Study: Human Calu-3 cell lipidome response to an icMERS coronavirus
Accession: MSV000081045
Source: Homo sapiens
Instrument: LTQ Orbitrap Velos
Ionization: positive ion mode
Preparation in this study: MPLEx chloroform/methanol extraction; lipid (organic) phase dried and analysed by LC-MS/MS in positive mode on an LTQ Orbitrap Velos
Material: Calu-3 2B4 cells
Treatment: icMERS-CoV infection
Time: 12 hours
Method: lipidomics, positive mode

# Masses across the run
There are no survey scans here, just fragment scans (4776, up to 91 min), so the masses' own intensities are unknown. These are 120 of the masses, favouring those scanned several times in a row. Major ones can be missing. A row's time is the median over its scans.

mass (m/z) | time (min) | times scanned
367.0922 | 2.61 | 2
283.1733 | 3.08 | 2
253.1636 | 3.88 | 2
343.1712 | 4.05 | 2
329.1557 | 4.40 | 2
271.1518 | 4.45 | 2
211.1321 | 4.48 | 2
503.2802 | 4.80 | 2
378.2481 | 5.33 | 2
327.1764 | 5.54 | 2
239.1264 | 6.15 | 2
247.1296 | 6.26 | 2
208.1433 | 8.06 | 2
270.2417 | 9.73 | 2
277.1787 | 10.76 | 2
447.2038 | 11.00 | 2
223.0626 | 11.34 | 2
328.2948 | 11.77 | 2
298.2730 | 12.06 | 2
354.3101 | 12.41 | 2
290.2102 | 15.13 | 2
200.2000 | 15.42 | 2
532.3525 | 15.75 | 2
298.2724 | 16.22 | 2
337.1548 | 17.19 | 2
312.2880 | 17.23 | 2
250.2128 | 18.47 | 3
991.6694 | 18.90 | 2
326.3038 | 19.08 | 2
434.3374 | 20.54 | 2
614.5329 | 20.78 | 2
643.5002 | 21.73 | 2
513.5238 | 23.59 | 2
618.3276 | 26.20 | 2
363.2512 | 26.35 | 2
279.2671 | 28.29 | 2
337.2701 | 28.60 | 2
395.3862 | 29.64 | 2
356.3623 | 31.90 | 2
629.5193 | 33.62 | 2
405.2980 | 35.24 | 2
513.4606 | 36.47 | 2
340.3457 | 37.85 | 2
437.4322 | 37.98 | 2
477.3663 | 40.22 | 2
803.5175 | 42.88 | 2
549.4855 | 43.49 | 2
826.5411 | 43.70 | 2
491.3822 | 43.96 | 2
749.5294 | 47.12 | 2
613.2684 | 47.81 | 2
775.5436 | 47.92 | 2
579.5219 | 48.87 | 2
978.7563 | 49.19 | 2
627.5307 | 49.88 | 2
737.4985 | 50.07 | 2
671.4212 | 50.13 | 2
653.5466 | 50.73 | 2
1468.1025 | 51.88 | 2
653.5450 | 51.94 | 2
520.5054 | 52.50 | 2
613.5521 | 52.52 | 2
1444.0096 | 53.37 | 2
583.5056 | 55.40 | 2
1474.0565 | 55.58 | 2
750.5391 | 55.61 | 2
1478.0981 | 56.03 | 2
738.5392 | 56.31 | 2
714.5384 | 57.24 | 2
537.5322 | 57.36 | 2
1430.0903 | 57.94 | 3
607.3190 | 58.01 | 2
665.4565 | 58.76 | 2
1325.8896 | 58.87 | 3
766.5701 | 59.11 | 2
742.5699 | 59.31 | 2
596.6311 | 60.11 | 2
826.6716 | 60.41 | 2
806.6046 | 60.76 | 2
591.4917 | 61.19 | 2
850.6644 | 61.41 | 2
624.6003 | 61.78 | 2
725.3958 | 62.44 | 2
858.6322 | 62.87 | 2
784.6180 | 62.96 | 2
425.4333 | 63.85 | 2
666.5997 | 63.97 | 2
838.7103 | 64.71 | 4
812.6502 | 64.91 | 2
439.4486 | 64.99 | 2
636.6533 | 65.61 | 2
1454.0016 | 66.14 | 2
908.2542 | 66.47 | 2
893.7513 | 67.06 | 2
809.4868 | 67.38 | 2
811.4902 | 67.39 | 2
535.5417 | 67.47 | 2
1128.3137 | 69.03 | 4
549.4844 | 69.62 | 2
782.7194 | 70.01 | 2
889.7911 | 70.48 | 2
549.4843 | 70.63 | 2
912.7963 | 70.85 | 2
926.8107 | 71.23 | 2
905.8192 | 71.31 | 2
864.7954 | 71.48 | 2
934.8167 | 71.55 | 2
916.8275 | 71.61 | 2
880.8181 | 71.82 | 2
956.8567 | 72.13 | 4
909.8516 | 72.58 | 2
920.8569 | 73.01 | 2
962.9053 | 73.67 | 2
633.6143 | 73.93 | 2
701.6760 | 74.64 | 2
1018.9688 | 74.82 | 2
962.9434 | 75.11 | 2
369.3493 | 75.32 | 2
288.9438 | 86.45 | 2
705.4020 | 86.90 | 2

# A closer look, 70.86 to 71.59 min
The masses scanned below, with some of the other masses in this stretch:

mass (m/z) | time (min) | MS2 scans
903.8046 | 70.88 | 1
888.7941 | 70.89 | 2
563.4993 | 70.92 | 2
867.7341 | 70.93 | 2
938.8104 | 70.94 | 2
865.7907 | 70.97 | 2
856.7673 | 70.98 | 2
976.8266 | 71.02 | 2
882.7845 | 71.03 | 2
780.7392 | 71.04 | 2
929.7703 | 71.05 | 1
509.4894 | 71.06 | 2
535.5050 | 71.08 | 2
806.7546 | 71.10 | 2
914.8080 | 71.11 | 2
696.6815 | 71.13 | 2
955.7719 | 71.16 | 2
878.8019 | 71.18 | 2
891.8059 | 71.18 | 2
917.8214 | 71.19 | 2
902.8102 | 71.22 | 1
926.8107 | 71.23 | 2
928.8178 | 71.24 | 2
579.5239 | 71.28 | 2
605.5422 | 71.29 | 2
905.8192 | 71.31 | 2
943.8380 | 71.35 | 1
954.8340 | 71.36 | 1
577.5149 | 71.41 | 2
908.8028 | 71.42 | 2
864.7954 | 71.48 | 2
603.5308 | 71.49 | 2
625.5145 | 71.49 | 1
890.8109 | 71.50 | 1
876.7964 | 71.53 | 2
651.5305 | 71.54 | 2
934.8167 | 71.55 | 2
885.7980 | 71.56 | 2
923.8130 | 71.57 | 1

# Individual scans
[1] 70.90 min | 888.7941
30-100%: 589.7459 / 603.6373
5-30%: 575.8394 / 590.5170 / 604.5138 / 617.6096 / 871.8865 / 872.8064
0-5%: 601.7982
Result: Ion formula probably C56H106NO6+. A better scan would help confirm this.

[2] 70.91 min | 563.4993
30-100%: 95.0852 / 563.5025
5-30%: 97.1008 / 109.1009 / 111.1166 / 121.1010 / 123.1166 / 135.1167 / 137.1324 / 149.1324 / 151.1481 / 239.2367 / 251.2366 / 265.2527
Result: Ion formula probably C36H67O4+.
Assigned peaks:
563.5025: C36H67O4+ precursor
265.2527: C18H33O+
251.2366: C17H31O+
239.2367: C16H31O+
151.1481: C11H19+
149.1324: C11H17+
137.1324: C10H17+
135.1167: C10H15+
123.1166: C9H15+
121.1010: C9H13+
111.1166: C8H15+
109.1009: C8H13+
97.1008: C7H13+
95.0852: C7H11+

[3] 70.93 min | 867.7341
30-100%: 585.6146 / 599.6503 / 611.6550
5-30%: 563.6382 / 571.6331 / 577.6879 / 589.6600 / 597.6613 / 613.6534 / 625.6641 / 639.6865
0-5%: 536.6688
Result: Ion formula C54H100NaO6+; adduct and structure open. A better scan would help confirm this.

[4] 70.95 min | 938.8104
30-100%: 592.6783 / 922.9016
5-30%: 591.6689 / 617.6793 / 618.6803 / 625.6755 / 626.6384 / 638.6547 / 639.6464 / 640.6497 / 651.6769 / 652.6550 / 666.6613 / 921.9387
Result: Ion formula probably C60H108NO6+.

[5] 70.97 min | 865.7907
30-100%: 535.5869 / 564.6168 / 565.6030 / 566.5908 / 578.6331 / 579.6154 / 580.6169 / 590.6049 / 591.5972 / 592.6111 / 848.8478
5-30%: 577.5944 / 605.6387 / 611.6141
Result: Ion formula probably C53H105N2O6+. This ion alone may not settle the call.

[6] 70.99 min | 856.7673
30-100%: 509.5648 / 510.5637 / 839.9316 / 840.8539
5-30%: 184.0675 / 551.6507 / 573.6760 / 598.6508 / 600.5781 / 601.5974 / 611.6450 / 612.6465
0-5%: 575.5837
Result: Ion formula probably C55H102NO5+. A better scan would help confirm this.

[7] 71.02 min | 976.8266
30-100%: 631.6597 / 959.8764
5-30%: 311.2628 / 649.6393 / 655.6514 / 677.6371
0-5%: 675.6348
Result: Ion formula C63H110NO6+; adduct and structure open. Class: Glycerolipids. A better scan would help confirm this.

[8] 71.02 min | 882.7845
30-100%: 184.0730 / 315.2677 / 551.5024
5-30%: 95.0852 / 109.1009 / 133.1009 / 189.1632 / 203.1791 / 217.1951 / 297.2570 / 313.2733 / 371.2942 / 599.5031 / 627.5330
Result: Small ions: 133.1009 C10H13+, 109.1009 C8H13+, 95.0852 C7H11+. No formula scored well. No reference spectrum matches.

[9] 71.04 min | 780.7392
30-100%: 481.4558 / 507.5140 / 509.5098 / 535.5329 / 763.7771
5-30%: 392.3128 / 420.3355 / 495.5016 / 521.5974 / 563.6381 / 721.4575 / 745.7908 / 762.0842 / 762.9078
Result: Ion formula probably C49H98NO5+.

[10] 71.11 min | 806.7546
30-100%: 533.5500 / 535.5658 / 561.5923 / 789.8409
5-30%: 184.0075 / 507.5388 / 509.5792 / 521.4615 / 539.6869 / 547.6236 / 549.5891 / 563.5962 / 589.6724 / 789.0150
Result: Ion formula probably C51H100NO5+.

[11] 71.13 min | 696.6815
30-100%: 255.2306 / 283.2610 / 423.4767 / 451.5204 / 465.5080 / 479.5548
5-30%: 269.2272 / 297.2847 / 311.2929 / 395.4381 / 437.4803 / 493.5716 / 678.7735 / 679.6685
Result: Ion formula probably C44H90NO4+.

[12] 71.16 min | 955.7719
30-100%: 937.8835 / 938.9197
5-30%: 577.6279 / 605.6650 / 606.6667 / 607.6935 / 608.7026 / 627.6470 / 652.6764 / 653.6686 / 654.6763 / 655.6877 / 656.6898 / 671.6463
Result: Ion formula C61H104NaO6+; adduct and structure open. A better scan would help confirm this.

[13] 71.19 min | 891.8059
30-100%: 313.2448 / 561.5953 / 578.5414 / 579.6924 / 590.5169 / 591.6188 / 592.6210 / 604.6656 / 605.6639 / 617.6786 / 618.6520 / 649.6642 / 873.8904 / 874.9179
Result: Ion formula probably C55H107N2O6+. This ion alone may not settle the call.

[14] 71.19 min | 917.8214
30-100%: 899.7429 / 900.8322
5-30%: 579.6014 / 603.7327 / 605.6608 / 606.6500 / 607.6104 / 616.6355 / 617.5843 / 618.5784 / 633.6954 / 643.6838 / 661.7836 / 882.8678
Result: Ion formula probably C57H109N2O6+. A better scan would help confirm this.

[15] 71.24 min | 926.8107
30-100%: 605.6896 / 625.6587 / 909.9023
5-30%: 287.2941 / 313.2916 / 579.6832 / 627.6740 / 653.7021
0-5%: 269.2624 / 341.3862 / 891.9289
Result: Ion formula probably C59H108NO6+. A better scan would help confirm this.

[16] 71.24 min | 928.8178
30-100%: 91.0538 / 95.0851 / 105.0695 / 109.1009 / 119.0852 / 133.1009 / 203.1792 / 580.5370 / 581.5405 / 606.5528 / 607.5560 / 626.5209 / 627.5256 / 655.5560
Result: Ion formula C59H108NO6+; adduct and structure open. The selected precursor is its M+2 isotope peak.

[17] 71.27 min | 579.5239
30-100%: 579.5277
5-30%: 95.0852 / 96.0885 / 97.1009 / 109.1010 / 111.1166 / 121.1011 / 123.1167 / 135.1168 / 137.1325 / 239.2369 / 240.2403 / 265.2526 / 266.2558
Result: Small ions: 137.1325 C10H17+, 135.1168 C10H15+, 123.1167 C9H15+, 121.1011 C9H13+, 111.1166 C8H15+, 109.1010 C8H13+, 97.1009 C7H13+, 95.0852 C7H11+. No formula scored well. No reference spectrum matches.

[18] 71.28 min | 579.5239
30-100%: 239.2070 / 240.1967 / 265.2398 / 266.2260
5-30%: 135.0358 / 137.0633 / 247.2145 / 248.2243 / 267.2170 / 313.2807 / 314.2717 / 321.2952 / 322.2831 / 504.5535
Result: No formula scored well. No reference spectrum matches.

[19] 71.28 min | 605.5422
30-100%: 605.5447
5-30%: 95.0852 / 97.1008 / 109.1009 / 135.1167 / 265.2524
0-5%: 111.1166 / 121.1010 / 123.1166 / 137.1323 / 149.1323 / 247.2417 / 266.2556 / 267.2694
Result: Small ions: 149.1323 C11H17+, 137.1323 C10H17+, 135.1167 C10H15+, 123.1166 C9H15+, 121.1010 C9H13+, 111.1166 C8H15+, 109.1009 C8H13+, 97.1008 C7H13+, 95.0852 C7H11+. No formula scored well. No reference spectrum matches.

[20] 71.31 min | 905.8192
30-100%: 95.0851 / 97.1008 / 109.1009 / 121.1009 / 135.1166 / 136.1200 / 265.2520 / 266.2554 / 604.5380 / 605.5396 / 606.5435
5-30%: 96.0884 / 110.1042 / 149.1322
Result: Small ions: 149.1322 C11H17+, 135.1166 C10H15+, 121.1009 C9H13+, 109.1009 C8H13+, 97.1008 C7H13+, 95.0851 C7H11+. No formula scored well. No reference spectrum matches.

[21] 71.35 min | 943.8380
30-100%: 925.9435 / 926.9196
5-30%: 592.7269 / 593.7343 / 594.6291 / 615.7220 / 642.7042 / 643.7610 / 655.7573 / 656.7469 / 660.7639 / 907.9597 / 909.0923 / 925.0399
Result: Ion formula probably C59H111N2O6+. This ion alone may not settle the call. Some main peaks are unassigned, so the spectrum may be mixed.

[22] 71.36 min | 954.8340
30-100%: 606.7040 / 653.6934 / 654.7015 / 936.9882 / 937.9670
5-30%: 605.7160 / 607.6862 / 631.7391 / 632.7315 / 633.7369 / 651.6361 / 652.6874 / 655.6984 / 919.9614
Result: Ion formula C61H110NO6+; adduct and structure open. The selected precursor is its M+2 isotope peak.

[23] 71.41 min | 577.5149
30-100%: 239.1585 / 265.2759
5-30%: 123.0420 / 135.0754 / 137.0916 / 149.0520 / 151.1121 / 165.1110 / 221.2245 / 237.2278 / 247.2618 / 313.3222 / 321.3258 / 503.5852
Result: Ion formula C37H69O4+; adduct and structure open. A better scan would help confirm this. Some main peaks are unassigned, so the spectrum may be mixed.

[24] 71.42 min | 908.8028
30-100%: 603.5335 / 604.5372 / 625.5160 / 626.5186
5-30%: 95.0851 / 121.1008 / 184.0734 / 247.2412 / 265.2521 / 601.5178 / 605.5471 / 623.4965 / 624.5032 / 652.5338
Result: Ion formula probably C59H106NO5+. This ion alone may not settle the call.
Assigned peaks:
625.5160: C41H69O4+
605.5471: C39H73O4+
603.5335: C39H71O4+
601.5178: C39H69O4+
265.2521: C18H33O+
247.2412: C18H31+
121.1008: C9H13+
95.0851: C7H11+

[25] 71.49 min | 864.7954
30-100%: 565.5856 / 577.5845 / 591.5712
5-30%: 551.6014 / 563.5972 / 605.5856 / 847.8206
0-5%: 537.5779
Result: Ion formula C54H106NO6+; adduct and structure open. A better scan would help confirm this.

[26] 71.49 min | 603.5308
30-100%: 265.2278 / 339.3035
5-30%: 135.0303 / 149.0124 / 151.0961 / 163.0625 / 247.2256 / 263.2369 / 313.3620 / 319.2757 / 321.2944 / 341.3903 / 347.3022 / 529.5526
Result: Ion formula probably C39H71O4+. A better scan would help confirm this. Some main peaks are unassigned, so the spectrum may be mixed.

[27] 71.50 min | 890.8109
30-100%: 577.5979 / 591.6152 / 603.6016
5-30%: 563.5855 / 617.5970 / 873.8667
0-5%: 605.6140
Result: Ion formula C56H108NO6+; adduct and structure open. A better scan would help confirm this.

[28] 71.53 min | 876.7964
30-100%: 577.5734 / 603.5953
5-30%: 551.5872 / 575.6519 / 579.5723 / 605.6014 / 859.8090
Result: Ion formula C55H106NO6+; adduct and structure open. A better scan would help confirm this.

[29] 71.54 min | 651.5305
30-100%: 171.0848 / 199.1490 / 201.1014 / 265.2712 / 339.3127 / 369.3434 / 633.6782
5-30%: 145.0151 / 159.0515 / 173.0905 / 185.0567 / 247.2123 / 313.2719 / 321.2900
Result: Ion formula probably C43H71O4+. A better scan would help confirm this. Some main peaks are unassigned, so the spectrum may be mixed.

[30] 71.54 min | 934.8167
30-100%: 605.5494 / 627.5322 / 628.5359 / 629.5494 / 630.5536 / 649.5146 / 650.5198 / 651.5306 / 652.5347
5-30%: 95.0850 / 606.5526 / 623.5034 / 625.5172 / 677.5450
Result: Ion formula probably C61H108NO5+.

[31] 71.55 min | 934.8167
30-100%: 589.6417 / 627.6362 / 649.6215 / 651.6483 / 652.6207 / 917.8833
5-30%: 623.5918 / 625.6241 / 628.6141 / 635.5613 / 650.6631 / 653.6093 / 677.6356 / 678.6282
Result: Ion formula probably C61H108NO5+. A better scan would help confirm this.

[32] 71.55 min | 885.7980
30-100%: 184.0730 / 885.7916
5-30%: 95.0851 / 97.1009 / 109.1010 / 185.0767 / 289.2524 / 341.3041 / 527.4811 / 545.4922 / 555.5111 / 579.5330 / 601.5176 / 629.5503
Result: Small ions: 109.1010 C8H13+, 97.1009 C7H13+, 95.0851 C7H11+. No formula scored well. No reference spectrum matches.

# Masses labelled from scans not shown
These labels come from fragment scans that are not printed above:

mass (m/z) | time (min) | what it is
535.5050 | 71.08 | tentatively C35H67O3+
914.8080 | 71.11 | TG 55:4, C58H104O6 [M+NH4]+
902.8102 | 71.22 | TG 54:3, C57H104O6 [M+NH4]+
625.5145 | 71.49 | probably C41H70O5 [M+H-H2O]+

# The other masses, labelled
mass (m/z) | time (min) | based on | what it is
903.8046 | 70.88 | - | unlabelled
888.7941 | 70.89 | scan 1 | tentatively C56H106NO6+
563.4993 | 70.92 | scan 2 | tentatively C36H67O4+
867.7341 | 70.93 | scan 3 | probably C54H100NaO6+
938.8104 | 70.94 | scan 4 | tentatively C60H108NO6+
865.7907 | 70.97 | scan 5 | tentatively C53H105N2O6+
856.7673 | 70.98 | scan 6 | tentatively C55H102NO5+
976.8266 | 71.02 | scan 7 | probably C63H110NO6+
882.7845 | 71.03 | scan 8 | unlabelled
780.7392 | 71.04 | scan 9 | tentatively C49H98NO5+
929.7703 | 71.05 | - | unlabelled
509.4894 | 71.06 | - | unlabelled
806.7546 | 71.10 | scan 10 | tentatively C51H100NO5+
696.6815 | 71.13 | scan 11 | tentatively C44H90NO4+
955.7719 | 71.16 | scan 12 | probably C61H104NaO6+
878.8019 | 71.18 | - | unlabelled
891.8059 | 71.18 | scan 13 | tentatively C55H107N2O6+
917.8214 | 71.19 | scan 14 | tentatively C57H109N2O6+
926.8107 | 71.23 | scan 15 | tentatively C59H108NO6+
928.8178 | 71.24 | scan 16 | perhaps an isotope peak of C59H108NO6+
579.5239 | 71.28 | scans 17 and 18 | unlabelled
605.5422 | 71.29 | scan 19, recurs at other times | unlabelled (perhaps background, or a peak's tail)
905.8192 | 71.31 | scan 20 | unlabelled
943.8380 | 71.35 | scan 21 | tentatively C59H111N2O6+ (the spectrum may be mixed)
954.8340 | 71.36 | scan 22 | perhaps an isotope peak of C61H110NO6+
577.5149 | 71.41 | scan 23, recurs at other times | probably C37H69O4+ (the spectrum may be mixed) (perhaps background, or a peak's tail)
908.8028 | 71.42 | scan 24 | tentatively C59H106NO5+
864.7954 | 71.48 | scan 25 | probably C54H106NO6+
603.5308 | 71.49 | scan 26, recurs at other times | tentatively C39H71O4+ (the spectrum may be mixed) (perhaps background, or a peak's tail)
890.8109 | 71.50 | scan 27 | probably C56H108NO6+
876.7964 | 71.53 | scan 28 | probably C55H106NO6+
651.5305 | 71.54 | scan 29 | tentatively C43H71O4+ (the spectrum may be mixed)
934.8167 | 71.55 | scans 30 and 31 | tentatively C61H108NO5+
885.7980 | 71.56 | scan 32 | unlabelled
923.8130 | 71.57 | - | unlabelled